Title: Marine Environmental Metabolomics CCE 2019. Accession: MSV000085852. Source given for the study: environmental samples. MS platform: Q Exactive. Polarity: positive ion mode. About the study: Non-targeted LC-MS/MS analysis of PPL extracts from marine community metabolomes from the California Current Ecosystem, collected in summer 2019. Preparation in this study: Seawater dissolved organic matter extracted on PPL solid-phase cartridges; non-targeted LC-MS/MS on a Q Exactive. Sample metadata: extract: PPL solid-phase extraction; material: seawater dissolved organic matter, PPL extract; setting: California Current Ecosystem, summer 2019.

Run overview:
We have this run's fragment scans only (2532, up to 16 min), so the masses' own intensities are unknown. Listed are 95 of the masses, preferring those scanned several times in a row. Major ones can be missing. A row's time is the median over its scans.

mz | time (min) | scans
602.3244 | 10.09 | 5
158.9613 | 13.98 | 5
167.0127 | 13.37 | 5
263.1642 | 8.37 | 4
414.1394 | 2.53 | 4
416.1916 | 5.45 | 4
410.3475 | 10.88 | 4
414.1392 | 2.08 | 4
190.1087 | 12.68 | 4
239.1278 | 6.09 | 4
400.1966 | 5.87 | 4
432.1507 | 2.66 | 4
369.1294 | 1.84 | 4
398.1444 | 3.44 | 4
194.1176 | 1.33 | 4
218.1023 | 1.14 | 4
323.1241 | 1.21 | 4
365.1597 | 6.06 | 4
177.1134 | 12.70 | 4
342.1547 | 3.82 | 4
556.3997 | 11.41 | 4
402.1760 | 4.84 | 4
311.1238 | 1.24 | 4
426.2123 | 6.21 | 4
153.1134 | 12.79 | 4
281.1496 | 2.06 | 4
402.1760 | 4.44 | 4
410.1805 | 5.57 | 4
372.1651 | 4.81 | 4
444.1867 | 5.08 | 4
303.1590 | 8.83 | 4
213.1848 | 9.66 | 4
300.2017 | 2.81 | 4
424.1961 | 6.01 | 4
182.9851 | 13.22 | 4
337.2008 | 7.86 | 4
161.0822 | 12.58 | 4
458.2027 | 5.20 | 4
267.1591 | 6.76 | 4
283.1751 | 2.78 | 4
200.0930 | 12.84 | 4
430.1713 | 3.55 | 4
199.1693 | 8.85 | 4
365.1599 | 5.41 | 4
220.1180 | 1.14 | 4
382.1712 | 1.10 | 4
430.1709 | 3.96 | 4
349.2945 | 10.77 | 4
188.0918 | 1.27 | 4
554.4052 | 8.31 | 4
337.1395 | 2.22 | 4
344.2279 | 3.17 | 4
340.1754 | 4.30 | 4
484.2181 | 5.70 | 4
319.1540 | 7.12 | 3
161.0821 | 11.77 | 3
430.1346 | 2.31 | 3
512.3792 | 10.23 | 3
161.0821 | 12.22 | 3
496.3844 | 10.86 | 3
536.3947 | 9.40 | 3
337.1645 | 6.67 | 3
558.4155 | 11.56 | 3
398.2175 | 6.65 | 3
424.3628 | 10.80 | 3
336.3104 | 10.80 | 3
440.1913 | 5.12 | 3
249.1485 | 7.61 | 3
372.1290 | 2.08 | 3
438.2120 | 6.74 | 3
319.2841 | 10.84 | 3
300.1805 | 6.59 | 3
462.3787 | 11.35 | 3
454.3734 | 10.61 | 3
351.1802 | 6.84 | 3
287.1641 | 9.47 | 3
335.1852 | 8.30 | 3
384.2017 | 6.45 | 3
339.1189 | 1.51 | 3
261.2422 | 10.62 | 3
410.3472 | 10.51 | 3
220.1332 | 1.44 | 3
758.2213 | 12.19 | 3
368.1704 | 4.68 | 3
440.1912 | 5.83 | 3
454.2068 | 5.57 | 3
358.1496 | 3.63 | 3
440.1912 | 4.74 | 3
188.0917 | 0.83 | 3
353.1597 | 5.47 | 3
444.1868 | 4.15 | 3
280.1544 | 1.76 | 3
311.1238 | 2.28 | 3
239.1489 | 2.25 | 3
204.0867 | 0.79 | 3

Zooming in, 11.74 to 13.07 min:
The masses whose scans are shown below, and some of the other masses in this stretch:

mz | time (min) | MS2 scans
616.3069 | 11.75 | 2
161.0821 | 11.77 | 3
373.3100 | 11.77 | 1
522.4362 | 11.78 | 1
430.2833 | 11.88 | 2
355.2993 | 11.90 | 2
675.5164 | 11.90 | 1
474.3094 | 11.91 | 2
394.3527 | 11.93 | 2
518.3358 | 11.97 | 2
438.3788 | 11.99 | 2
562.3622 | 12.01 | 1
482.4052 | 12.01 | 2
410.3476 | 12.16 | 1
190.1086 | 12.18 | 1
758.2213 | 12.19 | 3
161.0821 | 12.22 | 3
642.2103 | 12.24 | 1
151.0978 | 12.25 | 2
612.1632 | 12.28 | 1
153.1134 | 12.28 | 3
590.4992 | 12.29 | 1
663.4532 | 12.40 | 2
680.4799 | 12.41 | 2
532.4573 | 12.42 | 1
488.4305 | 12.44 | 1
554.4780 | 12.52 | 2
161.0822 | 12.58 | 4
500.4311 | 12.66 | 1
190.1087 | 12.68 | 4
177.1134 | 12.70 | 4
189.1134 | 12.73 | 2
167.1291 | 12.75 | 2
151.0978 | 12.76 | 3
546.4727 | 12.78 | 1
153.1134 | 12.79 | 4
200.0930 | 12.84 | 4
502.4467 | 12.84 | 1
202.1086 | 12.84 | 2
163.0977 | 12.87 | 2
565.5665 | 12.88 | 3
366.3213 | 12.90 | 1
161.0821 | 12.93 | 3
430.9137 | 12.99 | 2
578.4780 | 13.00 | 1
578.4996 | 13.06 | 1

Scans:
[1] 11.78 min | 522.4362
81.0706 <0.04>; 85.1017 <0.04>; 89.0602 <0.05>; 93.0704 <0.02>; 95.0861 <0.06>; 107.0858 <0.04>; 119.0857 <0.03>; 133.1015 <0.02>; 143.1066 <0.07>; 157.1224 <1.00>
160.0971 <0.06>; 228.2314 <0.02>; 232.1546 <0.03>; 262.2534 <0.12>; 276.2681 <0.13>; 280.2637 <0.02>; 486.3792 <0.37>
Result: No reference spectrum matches. No formula scored well. By mass alone: 160.0971 C7H14NO3+, 157.1224 C9H17O2+, 95.0861 C7H11+.

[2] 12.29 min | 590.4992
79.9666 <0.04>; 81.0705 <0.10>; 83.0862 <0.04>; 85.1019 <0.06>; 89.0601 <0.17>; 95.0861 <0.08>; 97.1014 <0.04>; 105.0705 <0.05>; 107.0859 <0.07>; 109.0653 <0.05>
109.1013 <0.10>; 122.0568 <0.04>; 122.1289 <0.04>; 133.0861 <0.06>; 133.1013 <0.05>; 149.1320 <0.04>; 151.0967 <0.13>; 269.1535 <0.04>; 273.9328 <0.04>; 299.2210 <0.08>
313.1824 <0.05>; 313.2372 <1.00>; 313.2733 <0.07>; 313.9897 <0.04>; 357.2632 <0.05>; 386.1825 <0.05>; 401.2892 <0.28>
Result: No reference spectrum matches. No formula scored well. By mass alone: 151.0967 C6H15O4+, 109.1013 C8H13+, 109.0653 C7H9O+, 107.0859 C8H11+, 105.0705 C8H9+, 95.0861 C7H11+, 89.0601 C4H9O2+, 85.1019 C6H13+, 81.0705 C6H9+.

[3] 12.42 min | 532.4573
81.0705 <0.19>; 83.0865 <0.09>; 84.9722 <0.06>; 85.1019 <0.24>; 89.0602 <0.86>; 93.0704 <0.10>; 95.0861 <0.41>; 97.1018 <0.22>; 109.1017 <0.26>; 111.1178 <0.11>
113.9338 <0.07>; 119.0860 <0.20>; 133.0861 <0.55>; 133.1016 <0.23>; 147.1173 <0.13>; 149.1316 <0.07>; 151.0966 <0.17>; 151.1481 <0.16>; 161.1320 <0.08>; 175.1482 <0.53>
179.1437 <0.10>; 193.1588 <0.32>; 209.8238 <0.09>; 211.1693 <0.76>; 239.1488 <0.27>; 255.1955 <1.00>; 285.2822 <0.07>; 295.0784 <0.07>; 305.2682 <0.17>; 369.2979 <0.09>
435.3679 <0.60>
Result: Tentative composition C30H62NO6+. (p = 0.59).
Peaks:
81.0705 C6H9+
83.0865 C6H11+
85.1019 C6H13+
93.0704 C7H9+
95.0861 C7H11+
97.1018 C7H13+
109.1017 C8H13+
111.1178 C8H15+
119.0860 C9H11+
147.1173 C11H15+
151.0966 C6H15O4+
151.1481 C11H19+
175.1482 C13H19+
179.1437 C12H19O+
193.1588 C13H21O+
211.1693 C13H23O2+
239.1488 C10H23O6+
255.1955 C15H27O3+

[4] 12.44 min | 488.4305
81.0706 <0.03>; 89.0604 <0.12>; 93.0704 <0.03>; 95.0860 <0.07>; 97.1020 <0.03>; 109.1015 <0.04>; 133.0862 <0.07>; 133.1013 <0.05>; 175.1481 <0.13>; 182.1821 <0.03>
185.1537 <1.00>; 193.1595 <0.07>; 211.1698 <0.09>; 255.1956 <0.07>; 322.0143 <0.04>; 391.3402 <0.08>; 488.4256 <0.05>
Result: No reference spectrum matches. Candidate ion formulas, none certain: C28H58NO5+ 0.86. If right, neutral C28H54O5, [M+NH4]+. Assuming C28H58NO5+: fragment formulas: 255.1956 C15H27O3+, 211.1698 C13H23O2+, 193.1595 C13H21O+, 185.1537 C11H21O2+, 175.1481 C13H19+, 95.0860 C7H11+.

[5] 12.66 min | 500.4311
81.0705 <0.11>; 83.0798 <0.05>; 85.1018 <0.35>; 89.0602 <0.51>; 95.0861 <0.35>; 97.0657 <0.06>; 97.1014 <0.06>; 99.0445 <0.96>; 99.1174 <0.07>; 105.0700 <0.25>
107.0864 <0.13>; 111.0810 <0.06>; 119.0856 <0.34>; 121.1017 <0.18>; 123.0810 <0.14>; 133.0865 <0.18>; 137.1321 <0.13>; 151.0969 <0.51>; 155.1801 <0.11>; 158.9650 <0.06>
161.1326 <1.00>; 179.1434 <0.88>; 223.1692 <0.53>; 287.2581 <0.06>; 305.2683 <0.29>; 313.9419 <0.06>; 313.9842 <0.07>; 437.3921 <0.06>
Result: Tentative composition C29H58NO5+. This ion alone may not settle the call. (p = 0.63).
Peaks:
81.0705 C6H9+
85.1018 C6H13+
95.0861 C7H11+
97.0657 C6H9O+
97.1014 C7H13+
99.0445 C5H7O2+
99.1174 C7H15+
105.0700 C8H9+
107.0864 C8H11+
111.0810 C7H11O+
119.0856 C9H11+
123.0810 C8H11O+
137.1321 C10H17+
151.0969 C6H15O4+
155.1801 C11H23+
161.1326 C12H17+
179.1434 C12H19O+
223.1692 C14H23O2+
287.2581 C17H35O3+

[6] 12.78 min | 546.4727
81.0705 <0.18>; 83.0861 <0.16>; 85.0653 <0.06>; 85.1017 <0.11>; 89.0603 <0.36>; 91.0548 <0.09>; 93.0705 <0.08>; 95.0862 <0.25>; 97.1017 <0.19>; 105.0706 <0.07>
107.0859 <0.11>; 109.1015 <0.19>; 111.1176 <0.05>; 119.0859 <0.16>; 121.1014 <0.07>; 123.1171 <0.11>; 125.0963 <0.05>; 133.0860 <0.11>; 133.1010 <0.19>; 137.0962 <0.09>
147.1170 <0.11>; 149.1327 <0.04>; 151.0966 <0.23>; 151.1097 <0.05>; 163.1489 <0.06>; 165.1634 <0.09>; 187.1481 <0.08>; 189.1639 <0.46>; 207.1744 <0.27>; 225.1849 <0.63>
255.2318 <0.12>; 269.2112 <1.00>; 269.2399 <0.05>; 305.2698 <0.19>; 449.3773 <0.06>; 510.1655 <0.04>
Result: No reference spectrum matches. No formula scored well. By mass alone: 163.1489 C12H19+, 147.1170 C11H15+, 137.0962 C9H13O+, 125.0963 C8H13O+, 123.1171 C9H15+, 119.0859 C9H11+, 111.1176 C8H15+, 109.1015 C8H13+, 107.0859 C8H11+, 105.0706 C8H9+, 97.1017 C7H13+, 95.0862 C7H11+, 93.0705 C7H9+, 91.0548 C7H7+, 89.0603 C4H9O2+, 85.1017 C6H13+, 85.0653 C5H9O+, 83.0861 C6H11+, 81.0705 C6H9+.

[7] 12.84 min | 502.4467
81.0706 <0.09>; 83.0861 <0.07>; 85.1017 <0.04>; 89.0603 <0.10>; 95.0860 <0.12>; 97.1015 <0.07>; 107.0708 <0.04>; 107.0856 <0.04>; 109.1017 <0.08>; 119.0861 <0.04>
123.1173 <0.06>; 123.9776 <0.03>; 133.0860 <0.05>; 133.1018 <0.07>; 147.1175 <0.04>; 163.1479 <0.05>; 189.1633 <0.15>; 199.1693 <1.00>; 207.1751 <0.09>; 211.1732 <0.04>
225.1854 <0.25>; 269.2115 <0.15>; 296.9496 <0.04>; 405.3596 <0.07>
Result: Tentative composition C29H60NO5+. (p = 0.74).
Peaks:
81.0706 C6H9+
83.0861 C6H11+
85.1017 C6H13+
95.0860 C7H11+
97.1015 C7H13+
107.0708 C4H11O3+
107.0856 C8H11+
109.1017 C8H13+
119.0861 C9H11+
123.1173 C9H15+
147.1175 C11H15+
163.1479 C12H19+
199.1693 C12H23O2+
207.1751 C14H23O+
225.1854 C14H25O2+
269.2115 C16H29O3+
405.3596 C23H49O5+ (loss of C6H11N)

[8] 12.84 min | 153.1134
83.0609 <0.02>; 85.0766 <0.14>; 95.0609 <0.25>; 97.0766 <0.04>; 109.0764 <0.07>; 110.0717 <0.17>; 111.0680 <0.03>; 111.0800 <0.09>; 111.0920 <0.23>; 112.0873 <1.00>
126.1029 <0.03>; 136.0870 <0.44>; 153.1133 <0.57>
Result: Composition C7H13N4+; not identified further. (p = 1.00).
Peaks:
85.0766 C4H9N2+ (loss of C3H4N2)
95.0609 C5H7N2+ (loss of C2H6N2)
109.0764 C6H9N2+ (loss of CH4N2)
110.0717 C5H8N3+ (loss of C2H5N)
111.0920 C6H11N2+ (loss of CH2N2)
112.0873 C5H10N3+ (loss of C2H3N)
136.0870 C7H10N3+ (loss of NH3)
153.1133 precursor

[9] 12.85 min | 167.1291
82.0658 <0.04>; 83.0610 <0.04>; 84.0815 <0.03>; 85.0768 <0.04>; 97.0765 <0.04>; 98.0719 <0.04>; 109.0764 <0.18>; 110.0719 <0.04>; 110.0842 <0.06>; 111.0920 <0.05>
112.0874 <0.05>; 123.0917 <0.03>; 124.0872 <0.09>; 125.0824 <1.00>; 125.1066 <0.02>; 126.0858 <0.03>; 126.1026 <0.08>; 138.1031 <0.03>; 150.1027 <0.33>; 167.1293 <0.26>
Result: Likely formula C8H14N4 ([M+H]+, ion C8H15N4+). (p = 0.89).
Peaks:
83.0610 C4H7N2+ (loss of C4H8N2)
85.0768 C4H9N2+ (loss of C4H6N2)
109.0764 C6H9N2+ (loss of C2H6N2)
111.0920 C6H11N2+ (loss of C2H4N2)
112.0874 C5H10N3+ (loss of C3H5N)
124.0872 C6H10N3+ (loss of C2H5N)
125.0824 C5H9N4+ (loss of C3H6)
126.1026 C6H12N3+ (loss of C2H3N)
150.1027 C8H12N3+ (loss of NH3)
167.1293 precursor

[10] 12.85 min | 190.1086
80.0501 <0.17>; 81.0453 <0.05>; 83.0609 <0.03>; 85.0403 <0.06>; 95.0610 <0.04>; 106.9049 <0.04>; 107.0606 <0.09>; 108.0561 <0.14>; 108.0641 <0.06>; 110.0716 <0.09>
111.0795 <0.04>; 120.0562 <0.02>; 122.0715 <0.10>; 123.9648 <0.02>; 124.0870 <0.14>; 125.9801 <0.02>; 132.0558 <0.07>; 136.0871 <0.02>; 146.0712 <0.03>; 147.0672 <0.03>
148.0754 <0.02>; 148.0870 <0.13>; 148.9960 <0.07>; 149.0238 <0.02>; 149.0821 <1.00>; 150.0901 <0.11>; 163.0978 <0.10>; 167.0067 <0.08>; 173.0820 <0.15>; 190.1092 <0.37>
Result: Composition C9H12N5+; not identified further. (p = 0.99).
Peaks:
80.0501 C5H6N+
81.0453 C4H5N2+
95.0610 C5H7N2+ (loss of C4H5N3)
107.0606 C6H7N2+ (loss of C3H5N3)
108.0561 C5H6N3+ (loss of C4H6N2)
110.0716 C5H8N3+ (loss of C4H4N2)
122.0715 C6H8N3+ (loss of C3H4N2)
124.0870 C6H10N3+ (loss of C3H2N2)
132.0558 C7H6N3+ (loss of C2H6N2)
148.0870 C8H10N3+ (loss of CH2N2)
149.0821 C7H9N4+ (loss of C2H3N)
150.0901 C7H10N4+•
163.0978 C8H11N4+ (loss of HCN)
173.0820 C9H9N4+ (loss of NH3)
190.1092 precursor

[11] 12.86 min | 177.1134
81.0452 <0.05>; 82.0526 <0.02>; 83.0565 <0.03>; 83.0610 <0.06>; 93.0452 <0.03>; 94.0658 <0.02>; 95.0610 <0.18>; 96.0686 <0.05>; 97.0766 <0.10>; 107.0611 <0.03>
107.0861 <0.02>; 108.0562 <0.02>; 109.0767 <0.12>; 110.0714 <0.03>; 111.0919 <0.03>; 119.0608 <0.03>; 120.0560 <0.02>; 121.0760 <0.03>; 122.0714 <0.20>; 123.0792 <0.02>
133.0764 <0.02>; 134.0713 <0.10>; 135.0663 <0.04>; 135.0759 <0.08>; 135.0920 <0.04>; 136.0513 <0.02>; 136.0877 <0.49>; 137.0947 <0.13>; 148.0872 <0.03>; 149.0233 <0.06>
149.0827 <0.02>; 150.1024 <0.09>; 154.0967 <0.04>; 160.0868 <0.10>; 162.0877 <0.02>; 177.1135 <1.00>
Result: Composition C9H13N4+; not identified further. (p = 1.00).
Peaks:
81.0452 C4H5N2+ (loss of C5H8N2)
83.0610 C4H7N2+ (loss of C5H6N2)
93.0452 C5H5N2+ (loss of C4H8N2)
94.0658 C6H8N+ (loss of C3H5N3)
95.0610 C5H7N2+ (loss of C4H6N2)
97.0766 C5H9N2+ (loss of C4H4N2)
107.0611 C6H7N2+ (loss of C3H6N2)
108.0562 C5H6N3+ (loss of C4H7N)
109.0767 C6H9N2+ (loss of C3H4N2)
110.0714 C5H8N3+ (loss of C4H5N)
111.0919 C6H11N2+ (loss of C3H2N2)
119.0608 C7H7N2+ (loss of C2H6N2)
121.0760 C7H9N2+ (loss of C2H4N2)
122.0714 C6H8N3+ (loss of C3H5N)
133.0764 C8H9N2+ (loss of CH4N2)
134.0713 C7H8N3+ (loss of C2H5N)
135.0663 C6H7N4+ (loss of C3H6)
135.0920 C8H11N2+ (loss of CH2N2)
136.0877 C7H10N3+ (loss of C2H3N)
137.0947 C7H11N3+•
148.0872 C8H10N3+ (loss of CH3N)
150.1024 C8H12N3+ (loss of HCN)
160.0868 C9H10N3+ (loss of NH3)
177.1135 precursor

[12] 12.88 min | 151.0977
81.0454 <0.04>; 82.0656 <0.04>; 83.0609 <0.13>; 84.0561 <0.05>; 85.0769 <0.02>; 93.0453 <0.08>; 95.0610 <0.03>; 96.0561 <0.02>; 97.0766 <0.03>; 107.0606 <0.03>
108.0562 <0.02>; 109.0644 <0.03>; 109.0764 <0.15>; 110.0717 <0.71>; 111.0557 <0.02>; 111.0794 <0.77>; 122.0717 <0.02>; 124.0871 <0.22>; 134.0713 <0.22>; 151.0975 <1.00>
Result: Composition C7H11N4+; not identified further. (p = 0.99).
Peaks:
81.0454 C4H5N2+ (loss of C3H6N2)
82.0656 C5H8N+ (loss of C2H3N3)
83.0609 C4H7N2+ (loss of C3H4N2)
84.0561 C3H6N3+ (loss of C4H5N)
93.0453 C5H5N2+ (loss of C2H6N2)
107.0606 C6H7N2+ (loss of CH4N2)
109.0764 C6H9N2+ (loss of CH2N2)
110.0717 C5H8N3+ (loss of C2H3N)
124.0871 C6H10N3+ (loss of HCN)
134.0713 C7H8N3+ (loss of NH3)
151.0975 precursor

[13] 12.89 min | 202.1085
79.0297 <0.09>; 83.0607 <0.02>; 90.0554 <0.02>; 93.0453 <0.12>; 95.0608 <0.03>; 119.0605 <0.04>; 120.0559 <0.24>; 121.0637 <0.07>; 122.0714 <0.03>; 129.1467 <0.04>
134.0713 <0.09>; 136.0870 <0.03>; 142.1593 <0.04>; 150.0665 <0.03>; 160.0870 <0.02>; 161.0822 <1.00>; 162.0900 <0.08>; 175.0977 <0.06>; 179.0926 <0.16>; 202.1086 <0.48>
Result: Composition C10H12N5+; not identified further. (p = 0.99).
Peaks:
79.0297 C4H3N2+
93.0453 C5H5N2+
119.0605 C7H7N2+ (loss of C3H5N3)
120.0559 C6H6N3+ (loss of C4H6N2)
134.0713 C7H8N3+ (loss of C3H4N2)
161.0822 C8H9N4+ (loss of C2H3N)
175.0977 C9H11N4+ (loss of HCN)
202.1086 precursor

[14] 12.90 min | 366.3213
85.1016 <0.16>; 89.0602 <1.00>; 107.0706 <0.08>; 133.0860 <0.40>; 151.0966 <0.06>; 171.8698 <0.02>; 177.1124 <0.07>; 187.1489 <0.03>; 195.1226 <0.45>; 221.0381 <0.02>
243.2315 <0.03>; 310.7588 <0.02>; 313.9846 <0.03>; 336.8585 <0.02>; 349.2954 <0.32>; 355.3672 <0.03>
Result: Likely formula C19H40O5 ([M+NH4]+, ion C19H44NO5+). (p = 0.99).
Peaks:
85.1016 C6H13+
107.0706 C4H11O3+
151.0966 C6H15O4+
195.1226 C8H19O5+
349.2954 C19H41O5+ (loss of NH3)
Ranked candidates for C19H40O5 [M+NH4]+:
2-[2-[2-(2-undecoxyethoxy)ethoxy]ethoxy]ethanol, CCCCCCCCCCCOCCOCCOCCOCCO, p=0.49
something else, p=0.51

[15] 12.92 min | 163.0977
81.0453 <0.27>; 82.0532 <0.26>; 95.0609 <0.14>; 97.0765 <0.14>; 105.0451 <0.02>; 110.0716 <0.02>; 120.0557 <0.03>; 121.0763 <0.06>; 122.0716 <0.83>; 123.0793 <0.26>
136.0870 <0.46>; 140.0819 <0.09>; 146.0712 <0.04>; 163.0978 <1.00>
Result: Composition C8H11N4+; not identified further. (p = 1.00).
Peaks:
81.0453 C4H5N2+ (loss of C4H6N2)
95.0609 C5H7N2+ (loss of C3H4N2)
97.0765 C5H9N2+ (loss of C3H2N2)
121.0763 C7H9N2+ (loss of CH2N2)
122.0716 C6H8N3+ (loss of C2H3N)
123.0793 C6H9N3+•
136.0870 C7H10N3+ (loss of HCN)
146.0712 C8H8N3+ (loss of NH3)
163.0978 precursor

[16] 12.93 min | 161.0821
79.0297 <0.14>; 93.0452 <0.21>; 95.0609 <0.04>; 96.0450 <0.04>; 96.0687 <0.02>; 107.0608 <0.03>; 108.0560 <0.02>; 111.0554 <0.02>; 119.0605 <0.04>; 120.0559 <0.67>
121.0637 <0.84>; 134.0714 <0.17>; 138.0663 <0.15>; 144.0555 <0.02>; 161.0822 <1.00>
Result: Composition C8H9N4+; not identified further. (p = 1.00).
Peaks:
79.0297 C4H3N2+ (loss of C4H6N2)
93.0452 C5H5N2+ (loss of C3H4N2)
95.0609 C5H7N2+ (loss of C3H2N2)
107.0608 C6H7N2+ (loss of C2H2N2)
119.0605 C7H7N2+ (loss of CH2N2)
120.0559 C6H6N3+ (loss of C2H3N)
121.0637 C6H7N3+•
134.0714 C7H8N3+ (loss of HCN)
161.0822 precursor

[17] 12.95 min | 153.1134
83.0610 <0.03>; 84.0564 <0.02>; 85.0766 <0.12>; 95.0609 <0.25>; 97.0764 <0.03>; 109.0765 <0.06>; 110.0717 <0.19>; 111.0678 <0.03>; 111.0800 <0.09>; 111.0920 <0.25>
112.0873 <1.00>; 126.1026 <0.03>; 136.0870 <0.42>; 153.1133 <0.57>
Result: Composition C7H13N4+; not identified further. (p = 1.00).
Peaks:
85.0766 C4H9N2+ (loss of C3H4N2)
95.0609 C5H7N2+ (loss of C2H6N2)
109.0765 C6H9N2+ (loss of CH4N2)
110.0717 C5H8N3+ (loss of C2H5N)
111.0920 C6H11N2+ (loss of CH2N2)
112.0873 C5H10N3+ (loss of C2H3N)
136.0870 C7H10N3+ (loss of NH3)
153.1133 precursor

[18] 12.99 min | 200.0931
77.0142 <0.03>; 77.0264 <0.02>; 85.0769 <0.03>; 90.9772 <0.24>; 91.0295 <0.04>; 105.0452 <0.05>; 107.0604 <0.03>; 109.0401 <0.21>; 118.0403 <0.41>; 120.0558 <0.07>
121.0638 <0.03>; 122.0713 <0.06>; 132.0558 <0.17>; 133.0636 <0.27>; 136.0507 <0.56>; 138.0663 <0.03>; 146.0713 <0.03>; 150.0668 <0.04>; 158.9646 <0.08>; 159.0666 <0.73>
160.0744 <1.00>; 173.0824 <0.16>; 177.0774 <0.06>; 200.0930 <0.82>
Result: Composition C10H10N5+; not identified further. (p = 0.93).
Peaks:
91.0295 C5H3N2+
105.0452 C6H5N2+ (loss of C4H5N3)
118.0403 C6H4N3+ (loss of C4H6N2)
120.0558 C6H6N3+ (loss of C4H4N2)
122.0713 C6H8N3+ (loss of C4H2N2)
132.0558 C7H6N3+ (loss of C3H4N2)
133.0636 C7H7N3+•
159.0666 C8H7N4+ (loss of C2H3N)
160.0744 C8H8N4+•
173.0824 C9H9N4+ (loss of HCN)
200.0930 precursor

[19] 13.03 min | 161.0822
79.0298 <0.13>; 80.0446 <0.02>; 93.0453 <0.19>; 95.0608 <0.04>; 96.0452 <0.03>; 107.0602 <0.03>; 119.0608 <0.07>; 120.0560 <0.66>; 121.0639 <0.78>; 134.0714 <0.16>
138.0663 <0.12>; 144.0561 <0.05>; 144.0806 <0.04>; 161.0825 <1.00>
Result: Composition C8H9N4+; not identified further. (p = 1.00).
Peaks:
79.0298 C4H3N2+ (loss of C4H6N2)
93.0453 C5H5N2+ (loss of C3H4N2)
95.0608 C5H7N2+ (loss of C3H2N2)
119.0608 C7H7N2+ (loss of CH2N2)
120.0560 C6H6N3+ (loss of C2H3N)
121.0639 C6H7N3+•
134.0714 C7H8N3+ (loss of HCN)
144.0561 C8H6N3+ (loss of NH3)
161.0825 precursor

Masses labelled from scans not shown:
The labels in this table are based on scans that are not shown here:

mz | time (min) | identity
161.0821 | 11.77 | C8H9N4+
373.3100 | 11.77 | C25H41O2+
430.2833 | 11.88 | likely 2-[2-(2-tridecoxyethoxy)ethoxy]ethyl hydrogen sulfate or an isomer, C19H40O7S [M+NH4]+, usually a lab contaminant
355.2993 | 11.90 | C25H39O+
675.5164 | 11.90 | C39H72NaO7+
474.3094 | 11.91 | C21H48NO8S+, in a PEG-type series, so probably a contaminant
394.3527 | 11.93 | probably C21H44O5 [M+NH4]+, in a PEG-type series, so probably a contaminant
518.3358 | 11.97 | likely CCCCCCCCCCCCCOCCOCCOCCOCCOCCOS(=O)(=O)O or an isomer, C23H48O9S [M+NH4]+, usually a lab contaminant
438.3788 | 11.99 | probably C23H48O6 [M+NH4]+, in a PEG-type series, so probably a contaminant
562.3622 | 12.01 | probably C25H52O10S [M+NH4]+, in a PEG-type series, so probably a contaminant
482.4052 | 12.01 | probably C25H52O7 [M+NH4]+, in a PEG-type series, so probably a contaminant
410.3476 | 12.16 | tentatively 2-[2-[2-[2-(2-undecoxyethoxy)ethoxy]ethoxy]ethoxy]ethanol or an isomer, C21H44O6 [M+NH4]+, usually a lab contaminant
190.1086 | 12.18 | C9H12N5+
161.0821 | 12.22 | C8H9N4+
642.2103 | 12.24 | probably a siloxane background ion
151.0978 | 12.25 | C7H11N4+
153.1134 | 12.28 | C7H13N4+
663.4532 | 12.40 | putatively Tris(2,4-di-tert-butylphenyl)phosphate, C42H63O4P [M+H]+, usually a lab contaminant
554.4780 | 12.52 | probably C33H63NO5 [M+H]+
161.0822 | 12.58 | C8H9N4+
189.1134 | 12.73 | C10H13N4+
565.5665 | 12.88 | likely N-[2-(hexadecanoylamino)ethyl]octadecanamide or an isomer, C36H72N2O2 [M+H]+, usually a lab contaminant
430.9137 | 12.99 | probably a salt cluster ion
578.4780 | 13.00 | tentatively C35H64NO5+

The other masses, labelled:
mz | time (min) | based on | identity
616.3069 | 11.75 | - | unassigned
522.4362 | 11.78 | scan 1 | unassigned
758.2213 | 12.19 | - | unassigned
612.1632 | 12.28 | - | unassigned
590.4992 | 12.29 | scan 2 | unassigned
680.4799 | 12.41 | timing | probably [M+NH4]+ of the molecule that gives 663.4532 (putatively Tris(2,4-di-tert-butylphenyl)phosphate), usually a lab contaminant
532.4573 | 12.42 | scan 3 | tentatively C30H62NO6+
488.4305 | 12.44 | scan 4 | unassigned
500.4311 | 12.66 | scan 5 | tentatively C29H58NO5+
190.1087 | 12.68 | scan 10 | C9H12N5+
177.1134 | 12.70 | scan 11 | C9H13N4+
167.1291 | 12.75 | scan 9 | probably C8H14N4 [M+H]+
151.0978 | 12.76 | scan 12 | C7H11N4+
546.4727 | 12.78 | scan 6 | unassigned
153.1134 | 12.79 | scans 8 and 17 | C7H13N4+
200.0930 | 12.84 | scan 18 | C10H10N5+
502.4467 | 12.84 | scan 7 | tentatively C29H60NO5+
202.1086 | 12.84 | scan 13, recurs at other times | C10H12N5+ (perhaps background, or a peak's tail)
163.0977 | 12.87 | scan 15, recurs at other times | C8H11N4+ (perhaps background, or a peak's tail)
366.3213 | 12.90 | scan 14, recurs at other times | probably C19H40O5 [M+NH4]+ (perhaps background, or a peak's tail)
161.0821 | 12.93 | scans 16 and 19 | C8H9N4+
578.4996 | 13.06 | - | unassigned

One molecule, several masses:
- At 12.40 min, 2 masses probably come from one molecule, putatively Tris(2,4-di-tert-butylphenyl)phosphate (C42H63O4P), usually a lab contaminant: 663.4532 [M+H]+ and 680.4799 [M+NH4]+.